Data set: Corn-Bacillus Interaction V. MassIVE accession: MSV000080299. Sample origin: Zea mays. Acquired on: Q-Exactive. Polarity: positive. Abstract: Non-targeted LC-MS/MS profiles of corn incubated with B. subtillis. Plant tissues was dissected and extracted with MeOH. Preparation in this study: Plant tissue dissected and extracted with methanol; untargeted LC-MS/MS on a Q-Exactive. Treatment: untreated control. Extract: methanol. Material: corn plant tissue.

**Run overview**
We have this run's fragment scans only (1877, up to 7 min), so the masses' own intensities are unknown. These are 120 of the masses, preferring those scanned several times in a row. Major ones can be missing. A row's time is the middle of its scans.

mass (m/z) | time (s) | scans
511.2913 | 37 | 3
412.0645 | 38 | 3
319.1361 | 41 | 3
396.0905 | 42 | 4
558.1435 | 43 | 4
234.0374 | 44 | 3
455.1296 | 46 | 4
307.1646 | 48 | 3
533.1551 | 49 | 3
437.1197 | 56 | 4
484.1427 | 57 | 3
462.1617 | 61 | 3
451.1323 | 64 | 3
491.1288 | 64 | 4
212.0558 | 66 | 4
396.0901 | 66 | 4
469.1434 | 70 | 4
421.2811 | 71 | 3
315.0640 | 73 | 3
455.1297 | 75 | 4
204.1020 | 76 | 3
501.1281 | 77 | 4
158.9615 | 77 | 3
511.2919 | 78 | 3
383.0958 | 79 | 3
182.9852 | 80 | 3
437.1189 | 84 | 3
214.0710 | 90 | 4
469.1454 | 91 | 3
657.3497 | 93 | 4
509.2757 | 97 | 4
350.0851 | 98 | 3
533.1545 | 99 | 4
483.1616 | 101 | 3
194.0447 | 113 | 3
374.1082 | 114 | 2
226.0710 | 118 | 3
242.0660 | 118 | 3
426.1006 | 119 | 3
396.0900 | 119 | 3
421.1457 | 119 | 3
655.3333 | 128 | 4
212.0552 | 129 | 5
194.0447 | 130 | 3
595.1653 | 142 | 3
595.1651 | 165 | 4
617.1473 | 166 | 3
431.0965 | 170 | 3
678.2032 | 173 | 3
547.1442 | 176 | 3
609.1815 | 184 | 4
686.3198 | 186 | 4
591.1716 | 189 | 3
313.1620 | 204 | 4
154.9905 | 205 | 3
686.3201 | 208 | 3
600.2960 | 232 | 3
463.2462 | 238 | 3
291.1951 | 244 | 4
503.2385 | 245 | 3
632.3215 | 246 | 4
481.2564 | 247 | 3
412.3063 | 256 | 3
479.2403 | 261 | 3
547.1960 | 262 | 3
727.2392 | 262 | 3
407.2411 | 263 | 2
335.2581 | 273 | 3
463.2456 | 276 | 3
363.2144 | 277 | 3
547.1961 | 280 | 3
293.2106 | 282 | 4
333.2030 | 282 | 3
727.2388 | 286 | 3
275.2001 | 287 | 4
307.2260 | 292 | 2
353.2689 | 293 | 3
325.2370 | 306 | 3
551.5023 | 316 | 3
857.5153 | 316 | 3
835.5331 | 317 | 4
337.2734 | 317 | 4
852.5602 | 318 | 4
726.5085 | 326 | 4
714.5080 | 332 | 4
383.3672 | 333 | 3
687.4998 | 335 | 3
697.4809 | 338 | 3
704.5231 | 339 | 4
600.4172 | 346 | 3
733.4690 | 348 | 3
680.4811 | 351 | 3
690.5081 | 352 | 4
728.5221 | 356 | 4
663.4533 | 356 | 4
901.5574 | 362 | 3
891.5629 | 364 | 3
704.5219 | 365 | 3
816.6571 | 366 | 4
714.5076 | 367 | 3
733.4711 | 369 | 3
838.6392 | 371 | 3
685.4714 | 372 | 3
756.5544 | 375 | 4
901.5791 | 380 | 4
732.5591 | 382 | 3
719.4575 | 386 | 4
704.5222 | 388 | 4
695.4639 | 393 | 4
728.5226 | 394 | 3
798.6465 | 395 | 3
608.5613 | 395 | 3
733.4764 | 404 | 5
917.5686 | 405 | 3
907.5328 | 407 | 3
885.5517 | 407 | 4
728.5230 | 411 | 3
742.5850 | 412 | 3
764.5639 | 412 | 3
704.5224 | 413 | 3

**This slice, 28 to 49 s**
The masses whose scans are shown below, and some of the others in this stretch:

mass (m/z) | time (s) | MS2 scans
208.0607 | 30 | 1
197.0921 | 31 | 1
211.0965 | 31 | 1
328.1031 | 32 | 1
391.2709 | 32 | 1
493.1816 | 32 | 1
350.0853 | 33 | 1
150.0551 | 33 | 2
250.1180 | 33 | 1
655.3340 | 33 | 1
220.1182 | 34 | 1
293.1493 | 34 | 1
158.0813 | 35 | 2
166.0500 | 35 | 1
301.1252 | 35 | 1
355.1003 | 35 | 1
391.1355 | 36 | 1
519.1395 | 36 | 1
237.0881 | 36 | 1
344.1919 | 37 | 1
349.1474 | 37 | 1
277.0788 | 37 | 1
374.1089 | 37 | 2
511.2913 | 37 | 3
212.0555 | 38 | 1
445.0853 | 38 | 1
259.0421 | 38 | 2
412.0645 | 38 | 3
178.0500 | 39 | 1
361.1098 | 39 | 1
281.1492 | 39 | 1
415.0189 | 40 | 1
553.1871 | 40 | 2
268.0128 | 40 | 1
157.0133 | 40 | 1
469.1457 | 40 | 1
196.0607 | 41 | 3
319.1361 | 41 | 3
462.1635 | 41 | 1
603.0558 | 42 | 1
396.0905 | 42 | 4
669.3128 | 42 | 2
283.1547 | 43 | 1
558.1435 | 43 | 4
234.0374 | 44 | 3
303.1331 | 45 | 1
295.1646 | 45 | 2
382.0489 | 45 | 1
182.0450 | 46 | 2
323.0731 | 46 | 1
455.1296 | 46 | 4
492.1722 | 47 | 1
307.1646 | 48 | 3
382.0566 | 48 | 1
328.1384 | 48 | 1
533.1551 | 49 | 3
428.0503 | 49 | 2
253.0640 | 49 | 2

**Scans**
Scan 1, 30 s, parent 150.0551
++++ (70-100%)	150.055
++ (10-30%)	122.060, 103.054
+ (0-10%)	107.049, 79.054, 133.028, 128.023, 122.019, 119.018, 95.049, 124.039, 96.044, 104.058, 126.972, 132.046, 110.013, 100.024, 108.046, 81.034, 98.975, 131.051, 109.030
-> Composition C8H8NO2+; not identified further.
Peak assignments: 79.054 C6H7+ loss of C2HNO2; 81.034 C5H5O+ loss of C3H3NO; 95.049 C6H7O+ loss of C2HNO; 96.044 C5H6NO+ loss of C3H2O; 107.049 C7H7O+ loss of HNCO; 122.060 C7H8NO+ loss of CO; 124.039 C6H6NO2+ loss of C2H2; 133.028 C8H5O2+ loss of NH3; 150.055 C8H8NO2+ (precursor)

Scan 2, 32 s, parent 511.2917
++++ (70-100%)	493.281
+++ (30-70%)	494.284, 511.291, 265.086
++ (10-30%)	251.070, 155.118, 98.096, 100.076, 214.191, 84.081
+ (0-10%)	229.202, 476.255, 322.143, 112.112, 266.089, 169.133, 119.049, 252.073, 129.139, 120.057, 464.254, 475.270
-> Ion C28H39N4O5+, likely [M+H]+ of C28H38N4O5; structure open.
Peak assignments: 84.081 C5H10N+; 98.096 C6H12N+; 100.076 C5H10NO+; 112.112 C7H14N+; 119.049 C8H7O+; 129.139 C7H17N2+; 155.118 C8H15N2O+; 169.133 C9H17N2O+; 214.191 C11H24N3O+; 229.202 C11H25N4O+; 251.070 C16H11O3+; 265.086 C17H13O3+; 322.143 C20H20NO3+; 464.254 C27H34N3O4+ loss of CH5NO; 475.270 C28H35N4O3+ loss of 2 H2O; 476.255 C28H34N3O4+ loss of H2O + NH3; 493.281 C28H37N4O4+ loss of H2O; 511.291 C28H39N4O5+ (precursor)

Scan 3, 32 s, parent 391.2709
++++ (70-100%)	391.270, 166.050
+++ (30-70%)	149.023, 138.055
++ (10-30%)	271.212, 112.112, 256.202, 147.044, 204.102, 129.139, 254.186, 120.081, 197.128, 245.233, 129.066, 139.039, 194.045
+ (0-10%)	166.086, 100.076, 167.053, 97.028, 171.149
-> Ion formula probably C21H35N4O3+.
Peak assignments: 97.028 C5H5O2+; 100.076 C5H10NO+; 112.112 C7H14N+; 120.081 C8H10N+; 129.066 C5H9N2O2+; 129.139 C7H17N2+; 138.055 C7H8NO2+; 139.039 C7H7O3+; 147.044 C9H7O2+; 149.023 C8H5O3+; 166.050 C8H8NO3+; 166.086 C9H12NO2+; 171.149 C9H19N2O+; 197.128 C10H17N2O2+; 204.102 C12H14NO2+; 245.233 C12H29N4O+; 254.186 C13H24N3O2+; 256.202 C13H26N3O2+; 271.212 C13H27N4O2+; 391.270 C21H35N4O3+ (precursor)

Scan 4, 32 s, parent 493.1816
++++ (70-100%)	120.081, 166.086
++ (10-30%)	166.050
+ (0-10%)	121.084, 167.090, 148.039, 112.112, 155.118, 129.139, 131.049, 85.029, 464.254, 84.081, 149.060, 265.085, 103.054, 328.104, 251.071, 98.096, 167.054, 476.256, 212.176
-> Small ions: 120.081 C8H10N+, 112.112 C7H14N+. Possible markers: 120.081 (phenylalanine immonium).

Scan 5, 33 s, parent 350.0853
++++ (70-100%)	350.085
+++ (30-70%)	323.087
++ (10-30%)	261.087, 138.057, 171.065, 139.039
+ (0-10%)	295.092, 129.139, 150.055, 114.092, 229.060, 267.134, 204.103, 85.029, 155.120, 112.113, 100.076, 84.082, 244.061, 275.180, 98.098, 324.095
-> Composition C14H17NNaO8+; not identified further. Another ion of the same compound would help confirm this.

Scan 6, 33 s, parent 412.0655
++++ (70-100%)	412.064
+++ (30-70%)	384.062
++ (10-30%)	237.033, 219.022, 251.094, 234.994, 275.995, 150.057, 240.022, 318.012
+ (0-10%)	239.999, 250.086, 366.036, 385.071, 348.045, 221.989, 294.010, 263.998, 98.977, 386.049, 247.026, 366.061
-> Formula candidates: C12H18N3O11S+, score 0.35. Neutral losses: CH2O2 to 366.061.

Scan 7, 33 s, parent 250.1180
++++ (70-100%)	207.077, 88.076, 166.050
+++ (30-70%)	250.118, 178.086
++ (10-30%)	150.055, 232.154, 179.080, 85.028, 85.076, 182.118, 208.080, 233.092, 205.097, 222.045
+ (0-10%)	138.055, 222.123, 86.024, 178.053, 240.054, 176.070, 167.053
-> Ion formula probably C12H16N3O3+.
Peak assignments: 85.028 C4H5O2+; 85.076 C4H9N2+; 86.024 C3H4NO2+; 88.076 C4H10NO+; 138.055 C7H8NO2+; 150.055 C8H8NO2+; 166.050 C8H8NO3+ loss of C4H8N2; 176.070 C10H10NO2+ loss of C2H6N2O; 178.086 C10H12NO2+ loss of C2H4N2O; 182.118 C10H16NO2+ loss of C2N2O; 205.097 C11H13N2O2+ loss of CH3NO; 207.077 C10H11N2O3+ loss of C2H5N; 222.123 C11H16N3O2+ loss of CO; 233.092 C12H13N2O3+ loss of NH3; 250.118 C12H16N3O3+ (precursor)

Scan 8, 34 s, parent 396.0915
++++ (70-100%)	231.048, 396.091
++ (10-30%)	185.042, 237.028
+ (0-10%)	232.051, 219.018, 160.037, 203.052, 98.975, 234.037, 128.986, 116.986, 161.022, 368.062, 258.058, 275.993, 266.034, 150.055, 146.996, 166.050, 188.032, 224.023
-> Likely DIMBOA + O-Hex, COc1ccc2c(c1)OC(OC1OC(CO)C(O)C(O)C1O)C(=O)N2O or a close isomer (C15H19NO10, [M+Na]+). Likely class: Organooxygen compounds.
Peak assignments: 160.037 C7H7NNaO2+; 185.042 C6H10NaO5+; 231.048 C7H12NaO7+; 396.091 C15H19NNaO10+ (precursor)

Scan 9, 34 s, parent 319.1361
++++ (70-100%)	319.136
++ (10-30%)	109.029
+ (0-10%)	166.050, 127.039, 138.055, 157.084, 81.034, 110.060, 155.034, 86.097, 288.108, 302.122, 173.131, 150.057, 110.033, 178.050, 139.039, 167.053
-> Ion C12H24NaO8+, likely [M+Na]+ of C12H24O8; structure open. A better scan would help confirm this.
Peak assignments: 81.034 C5H5O+; 109.029 C6H5O2+; 127.039 C6H7O3+; 139.039 C7H7O3+; 155.034 C7H7O4+; 157.084 C6H14NaO3+; 319.136 C12H24NaO8+ (precursor)

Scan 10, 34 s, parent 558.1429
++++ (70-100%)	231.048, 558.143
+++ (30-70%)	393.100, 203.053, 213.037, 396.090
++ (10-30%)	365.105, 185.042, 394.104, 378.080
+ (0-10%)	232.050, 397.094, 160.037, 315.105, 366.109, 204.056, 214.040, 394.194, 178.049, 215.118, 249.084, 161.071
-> Ion C21H29NNaO15+, likely [M+Na]+ of C21H29NO15; structure open.
Peak assignments: 160.037 C7H7NNaO2+; 185.042 C6H10NaO5+; 203.053 C6H12NaO6+; 213.037 C7H10NaO6+; 231.048 C7H12NaO7+; 365.105 C12H22NaO11+; 378.080 C15H17NNaO9+; 393.100 C13H22NaO12+; 396.090 C15H19NNaO10+; 558.143 C21H29NNaO15+ (precursor)

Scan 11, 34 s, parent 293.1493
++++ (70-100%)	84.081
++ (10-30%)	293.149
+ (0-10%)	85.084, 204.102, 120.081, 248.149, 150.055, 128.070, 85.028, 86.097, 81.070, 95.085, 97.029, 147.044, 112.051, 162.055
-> Ion formula probably C15H21N2O4+.
Peak assignments: 84.081 C5H10N+; 293.149 C15H21N2O4+ (precursor)

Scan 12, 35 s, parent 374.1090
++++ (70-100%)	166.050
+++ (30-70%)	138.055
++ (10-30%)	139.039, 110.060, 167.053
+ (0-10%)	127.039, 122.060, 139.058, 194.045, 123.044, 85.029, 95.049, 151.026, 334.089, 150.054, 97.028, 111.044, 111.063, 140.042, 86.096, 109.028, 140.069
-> Comes out with scan 8, and together they fit one molecule, C15H19NO10, as [M+Na]+ there and [M+H]+ here. Likely DIMBOA + O-Hex, COc1ccc2c(c1)OC(OC1OC(CO)C(O)C(O)C1O)C(=O)N2O or a close isomer (C15H19NO10, [M+H]+).
Peak assignments: 110.060 C6H8NO+; 122.060 C7H8NO+; 127.039 C6H7O3+; 138.055 C7H8NO2+; 139.039 C7H7O3+; 166.050 C8H8NO3+

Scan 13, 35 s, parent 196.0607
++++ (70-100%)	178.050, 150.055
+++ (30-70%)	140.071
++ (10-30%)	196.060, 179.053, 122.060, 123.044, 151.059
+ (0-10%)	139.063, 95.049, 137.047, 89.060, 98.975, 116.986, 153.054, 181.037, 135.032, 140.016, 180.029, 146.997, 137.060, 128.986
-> [M+H]+ of C9H9NO4; best candidate, uncertain: 2-Hydroxy-7-methoxy-2H-1,4-benzoxazin-3(4H)-one, COc1ccc2c(c1)OC(O)C(=O)N2.
Peak assignments: 95.049 C6H7O+; 122.060 C7H8NO+ loss of C2H2O3; 123.044 C7H7O2+ loss of C2H3NO2; 140.071 C7H10NO2+ loss of C2O2; 150.055 C8H8NO2+ loss of CH2O2; 178.050 C9H8NO3+ loss of H2O; 196.060 C9H10NO4+ (precursor)
Ranked candidates for C9H9NO4 [M+H]+: 2-Hydroxy-7-methoxy-2H-1,4-benzoxazin-3(4H)-one, COc1ccc2c(c1)OC(O)C(=O)N2 (0.52); other (0.48)

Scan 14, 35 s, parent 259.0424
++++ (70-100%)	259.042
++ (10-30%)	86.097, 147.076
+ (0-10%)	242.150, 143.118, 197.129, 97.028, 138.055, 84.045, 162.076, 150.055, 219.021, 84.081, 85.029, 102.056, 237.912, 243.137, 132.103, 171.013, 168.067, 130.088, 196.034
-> Small ions: 138.055 C7H8NO2+, 85.029 C4H5O2+, 84.045 C4H6NO+. Possible markers: 84.045 (glutamate or glutamine fragment).

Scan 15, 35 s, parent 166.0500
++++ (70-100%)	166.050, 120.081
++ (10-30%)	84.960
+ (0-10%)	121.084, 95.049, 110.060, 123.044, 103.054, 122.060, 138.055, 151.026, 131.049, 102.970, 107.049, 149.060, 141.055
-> Ion formula probably C8H8NO3+. A better scan would help confirm this.

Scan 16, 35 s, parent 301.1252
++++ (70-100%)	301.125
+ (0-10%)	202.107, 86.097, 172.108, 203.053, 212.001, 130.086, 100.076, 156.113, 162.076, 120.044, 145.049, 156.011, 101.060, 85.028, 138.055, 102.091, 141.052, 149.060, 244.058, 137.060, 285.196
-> Small ions: 130.086 C6H12NO2+, 102.091 C5H12NO+, 101.060 C5H9O2+, 100.076 C5H10NO+, 86.097 C5H12N+, 85.028 C4H5O2+. Possible markers: 86.097 (leucine or isoleucine immonium).

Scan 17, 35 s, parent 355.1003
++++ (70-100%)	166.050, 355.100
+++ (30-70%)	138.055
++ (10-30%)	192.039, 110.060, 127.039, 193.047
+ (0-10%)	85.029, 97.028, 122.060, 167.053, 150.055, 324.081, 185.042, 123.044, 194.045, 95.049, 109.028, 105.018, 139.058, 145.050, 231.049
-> Ion C14H20NaO9+, likely [M+Na]+ of C14H20O9; structure open. Some main peaks are unassigned, so the spectrum may be mixed.

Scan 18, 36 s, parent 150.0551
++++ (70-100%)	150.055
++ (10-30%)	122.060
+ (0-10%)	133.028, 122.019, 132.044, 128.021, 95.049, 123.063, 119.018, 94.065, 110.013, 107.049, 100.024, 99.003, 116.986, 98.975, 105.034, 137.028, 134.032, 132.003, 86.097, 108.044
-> Ion C8H8NO2+, likely [M+H]+ of C8H7NO2; structure open.
Peak assignments: 94.065 C6H8N+ loss of C2O2; 95.049 C6H7O+ loss of C2HNO; 107.049 C7H7O+ loss of HNCO; 122.060 C7H8NO+ loss of CO; 132.044 C8H6NO+ loss of H2O; 133.028 C8H5O2+ loss of NH3; 150.055 C8H8NO2+ (precursor)

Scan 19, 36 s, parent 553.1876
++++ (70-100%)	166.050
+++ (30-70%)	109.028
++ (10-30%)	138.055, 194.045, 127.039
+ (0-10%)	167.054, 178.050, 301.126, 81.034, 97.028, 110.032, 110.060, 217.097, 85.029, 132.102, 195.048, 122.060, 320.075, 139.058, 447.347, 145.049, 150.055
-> Elutes with scan 10, and the two masses fit one molecule, C21H29NO15, as [M+Na]+ there and [M+NH4]+ here. That would make the ion C21H33N2O15+.
Peak assignments: 81.034 C5H5O+; 97.028 C5H5O2+; 109.028 C6H5O2+; 127.039 C6H7O3+; 138.055 C7H8NO2+; 166.050 C8H8NO3+; 178.050 C9H8NO3+; 194.045 C9H8NO4+; 301.126 C9H21N2O9+

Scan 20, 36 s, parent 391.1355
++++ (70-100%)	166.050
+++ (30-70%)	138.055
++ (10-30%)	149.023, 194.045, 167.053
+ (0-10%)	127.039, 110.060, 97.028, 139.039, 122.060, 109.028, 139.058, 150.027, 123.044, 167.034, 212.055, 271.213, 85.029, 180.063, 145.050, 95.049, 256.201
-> Likely DIMBOA + O-Hex, COc1ccc2c(c1)OC(OC1OC(CO)C(O)C(O)C1O)C(=O)N2O or a close isomer (C15H19NO10, [M+NH4]+).
Peak assignments: 97.028 C5H5O2+; 110.060 C6H8NO+; 127.039 C6H7O3+; 138.055 C7H8NO2+; 139.039 C7H7O3+; 149.023 C8H5O3+; 166.050 C8H8NO3+; 194.045 C9H8NO4+

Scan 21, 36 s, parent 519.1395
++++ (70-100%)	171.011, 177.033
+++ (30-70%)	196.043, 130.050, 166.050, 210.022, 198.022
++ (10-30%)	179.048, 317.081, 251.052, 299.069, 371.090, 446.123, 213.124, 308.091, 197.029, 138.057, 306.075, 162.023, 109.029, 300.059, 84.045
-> Ion C19H27N4O11S+, likely [M+H]+ of C19H26N4O11S; structure open.
Peak assignments: 84.045 C4H6NO+; 109.029 C6H5O2+; 130.050 C5H8NO3+; 162.023 C5H8NO3S+; 166.050 C8H8NO3+; 171.011 C7H7O3S+; 196.043 C9H10NO2S+; 197.029 C5H9O8+; 198.022 C8H8NO3S+; 210.022 C9H8NO3S+; 213.124 C10H17N2O3+; 299.069 C12H15N2O5S+; 300.059 C11H12N2O8+•; 371.090 C15H19N2O7S+; 446.123 C17H24N3O9S+ loss of C2H3NO2

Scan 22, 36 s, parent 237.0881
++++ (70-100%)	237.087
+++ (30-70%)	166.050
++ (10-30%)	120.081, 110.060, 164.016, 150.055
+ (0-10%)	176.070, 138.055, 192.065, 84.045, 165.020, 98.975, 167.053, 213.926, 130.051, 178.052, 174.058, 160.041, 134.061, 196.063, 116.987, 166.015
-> Reads as calcium adduct ion (CaC5H17N4O4+).

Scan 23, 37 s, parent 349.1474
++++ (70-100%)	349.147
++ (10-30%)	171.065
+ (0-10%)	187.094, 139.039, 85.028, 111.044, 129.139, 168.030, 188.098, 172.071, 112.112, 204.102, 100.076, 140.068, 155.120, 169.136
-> Ion C13H26NaO9+, likely [M+Na]+ of C13H26O9; structure open.
Peak assignments: 85.028 C4H5O2+; 111.044 C6H7O2+; 139.039 C7H7O3+; 171.065 C8H11O4+; 187.094 C7H16NaO4+; 349.147 C13H26NaO9+ (precursor)

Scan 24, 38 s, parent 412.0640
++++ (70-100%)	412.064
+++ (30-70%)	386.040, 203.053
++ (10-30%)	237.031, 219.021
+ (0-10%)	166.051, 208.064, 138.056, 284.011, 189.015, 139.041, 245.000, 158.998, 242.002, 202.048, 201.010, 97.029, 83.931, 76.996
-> Elutes with scan 8, and together they fit one molecule, C15H19NO10, as [M+Na]+ there and [M+K]+ here. That would make the ion C15H19KNO10+.

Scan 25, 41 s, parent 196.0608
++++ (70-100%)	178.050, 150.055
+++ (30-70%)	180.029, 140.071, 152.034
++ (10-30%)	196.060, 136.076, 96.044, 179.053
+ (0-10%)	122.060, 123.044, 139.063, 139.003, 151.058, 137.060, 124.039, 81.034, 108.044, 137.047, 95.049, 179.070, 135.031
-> Composition C9H10NO4+; not identified further.
Peak assignments: 81.034 C5H5O+; 95.049 C6H7O+; 96.044 C5H6NO+; 108.044 C6H6NO+ loss of C3H4O3; 122.060 C7H8NO+ loss of C2H2O3; 123.044 C7H7O2+ loss of C2H3NO2; 124.039 C6H6NO2+ loss of C3H4O2; 137.060 C8H9O2+ loss of CHNO2; 140.071 C7H10NO2+ loss of C2O2; 150.055 C8H8NO2+ loss of CH2O2; 152.034 C7H6NO3+ loss of C2H4O; 178.050 C9H8NO3+ loss of H2O; 180.029 C8H6NO4+ loss of CH4; 196.060 C9H10NO4+ (precursor)

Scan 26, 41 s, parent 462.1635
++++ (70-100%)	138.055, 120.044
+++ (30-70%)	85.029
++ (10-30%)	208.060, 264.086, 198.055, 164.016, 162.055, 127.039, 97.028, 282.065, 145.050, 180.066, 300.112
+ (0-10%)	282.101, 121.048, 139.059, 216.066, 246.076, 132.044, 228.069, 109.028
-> Ion C19H28NO12+, likely [M+H]+ of C19H27NO12; structure open.
Peak assignments: 85.029 C4H5O2+; 97.028 C5H5O2+; 109.028 C6H5O2+; 120.044 C7H6NO+; 127.039 C6H7O3+; 132.044 C8H6NO+; 138.055 C7H8NO2+; 145.050 C6H9O4+; 162.055 C9H8NO2+; 180.066 C9H10NO3+; 198.055 C12H8NO2+; 208.060 C10H10NO4+; 216.066 C12H10NO3+; 246.076 C13H12NO4+; 264.086 C13H14NO5+

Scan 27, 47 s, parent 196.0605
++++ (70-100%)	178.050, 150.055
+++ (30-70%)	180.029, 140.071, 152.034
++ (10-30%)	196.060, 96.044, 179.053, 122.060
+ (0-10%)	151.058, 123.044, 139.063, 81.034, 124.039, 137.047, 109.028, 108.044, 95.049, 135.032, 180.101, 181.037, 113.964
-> Composition C9H10NO4+; not identified further.
Peak assignments: 81.034 C5H5O+; 95.049 C6H7O+; 96.044 C5H6NO+; 108.044 C6H6NO+ loss of C3H4O3; 109.028 C6H5O2+ loss of C3H5NO2; 122.060 C7H8NO+ loss of C2H2O3; 123.044 C7H7O2+ loss of C2H3NO2; 124.039 C6H6NO2+ loss of C3H4O2; 140.071 C7H10NO2+ loss of C2O2; 150.055 C8H8NO2+ loss of CH2O2; 152.034 C7H6NO3+ loss of C2H4O; 178.050 C9H8NO3+ loss of H2O; 180.029 C8H6NO4+ loss of CH4; 196.060 C9H10NO4+ (precursor)

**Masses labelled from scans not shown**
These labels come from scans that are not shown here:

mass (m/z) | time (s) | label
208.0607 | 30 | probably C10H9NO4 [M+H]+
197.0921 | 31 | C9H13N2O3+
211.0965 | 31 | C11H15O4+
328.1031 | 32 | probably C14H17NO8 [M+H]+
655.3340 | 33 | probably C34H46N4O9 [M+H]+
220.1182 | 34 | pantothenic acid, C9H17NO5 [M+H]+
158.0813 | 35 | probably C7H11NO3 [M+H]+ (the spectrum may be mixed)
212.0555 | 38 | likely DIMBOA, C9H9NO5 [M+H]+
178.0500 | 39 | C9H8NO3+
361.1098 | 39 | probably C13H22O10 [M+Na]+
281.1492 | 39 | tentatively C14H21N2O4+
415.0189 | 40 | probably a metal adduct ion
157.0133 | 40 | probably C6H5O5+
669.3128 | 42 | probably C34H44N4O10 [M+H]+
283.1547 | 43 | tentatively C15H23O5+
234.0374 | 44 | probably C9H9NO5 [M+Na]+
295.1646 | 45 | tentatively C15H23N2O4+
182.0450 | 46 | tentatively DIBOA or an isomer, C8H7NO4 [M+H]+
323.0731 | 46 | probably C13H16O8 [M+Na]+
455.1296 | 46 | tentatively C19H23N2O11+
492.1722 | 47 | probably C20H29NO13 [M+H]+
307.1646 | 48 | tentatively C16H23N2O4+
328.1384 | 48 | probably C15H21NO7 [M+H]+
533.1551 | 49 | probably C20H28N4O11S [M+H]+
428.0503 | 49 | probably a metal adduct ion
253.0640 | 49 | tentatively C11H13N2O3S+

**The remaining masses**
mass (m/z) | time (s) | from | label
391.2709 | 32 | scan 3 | tentatively C21H35N4O3+
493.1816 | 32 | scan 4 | unassigned
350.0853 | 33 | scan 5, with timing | probably [M+Na]+ of the molecule that gives 328.1031 (C14H17NO8)
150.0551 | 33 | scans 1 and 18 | probably C8H7NO2 [M+H]+
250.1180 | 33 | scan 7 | tentatively C12H16N3O3+
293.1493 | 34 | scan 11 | tentatively C15H21N2O4+
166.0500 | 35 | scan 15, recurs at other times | tentatively C8H8NO3+ (perhaps background, or a peak's tail)
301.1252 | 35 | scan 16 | unassigned
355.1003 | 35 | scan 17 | probably C14H20O9 [M+Na]+ (the spectrum may be mixed)
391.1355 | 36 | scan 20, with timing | probably [M+NH4]+ of the molecule that gives 374.1089 (likely DIMBOA + O-Hex or an isomer)
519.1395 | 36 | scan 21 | probably C19H26N4O11S [M+H]+
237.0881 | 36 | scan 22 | probably a calcium adduct ion
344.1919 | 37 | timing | probably [M+NH4]+ of the molecule that gives 349.1474 (C13H26O9)
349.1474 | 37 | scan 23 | probably C13H26O9 [M+Na]+
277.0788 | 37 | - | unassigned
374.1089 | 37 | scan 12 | likely DIMBOA + O-Hex or an isomer, C15H19NO10 [M+H]+
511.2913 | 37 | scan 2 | probably C28H38N4O5 [M+H]+
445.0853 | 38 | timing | probably [2M+Na]+ of the molecule that gives 212.0555 (likely DIMBOA)
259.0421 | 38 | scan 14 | unassigned
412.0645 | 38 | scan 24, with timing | probably [M+K]+ of the molecule that gives 374.1089 (likely DIMBOA + O-Hex or an isomer)
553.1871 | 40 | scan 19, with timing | probably [M+NH4]+ of the molecule that gives 558.1435 (C21H29NO15)
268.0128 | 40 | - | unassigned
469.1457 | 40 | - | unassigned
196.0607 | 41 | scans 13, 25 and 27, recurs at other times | tentatively 2-Hydroxy-7-methoxy-2H-1,4-benzoxazin-3(4H)-one, C9H9NO4 [M+H]+ (perhaps background, or a peak's tail)
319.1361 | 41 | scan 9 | probably C12H24O8 [M+Na]+
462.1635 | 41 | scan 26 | probably C19H27NO12 [M+H]+
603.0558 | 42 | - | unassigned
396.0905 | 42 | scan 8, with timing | probably [M+Na]+ of the molecule that gives 374.1089 (likely DIMBOA + O-Hex or an isomer)
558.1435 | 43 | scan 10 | probably C21H29NO15 [M+Na]+
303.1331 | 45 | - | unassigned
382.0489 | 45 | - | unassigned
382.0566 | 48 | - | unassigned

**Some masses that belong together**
- At 32 s, 2 masses probably come from one molecule, C14H17NO8: 328.1031 [M+H]+ and 350.0853 [M+Na]+.
- At 37 s, 2 masses probably come from one molecule, C13H26O9: 349.1474 [M+Na]+ and 344.1919 [M+NH4]+.
- At 37 s, 4 masses probably come from one molecule, likely DIMBOA + O-Hex or an isomer (C15H19NO10): 374.1089 [M+H]+, 396.0905 [M+Na]+, 391.1355 [M+NH4]+ and 412.0645 [M+K]+.
- At 38 s, 2 masses probably come from one molecule, likely DIMBOA (C9H9NO5): 212.0555 [M+H]+ and 445.0853 [2M+Na]+.
- At 43 s, 2 masses probably come from one molecule, C21H29NO15: 558.1435 [M+Na]+ and 553.1871 [M+NH4]+.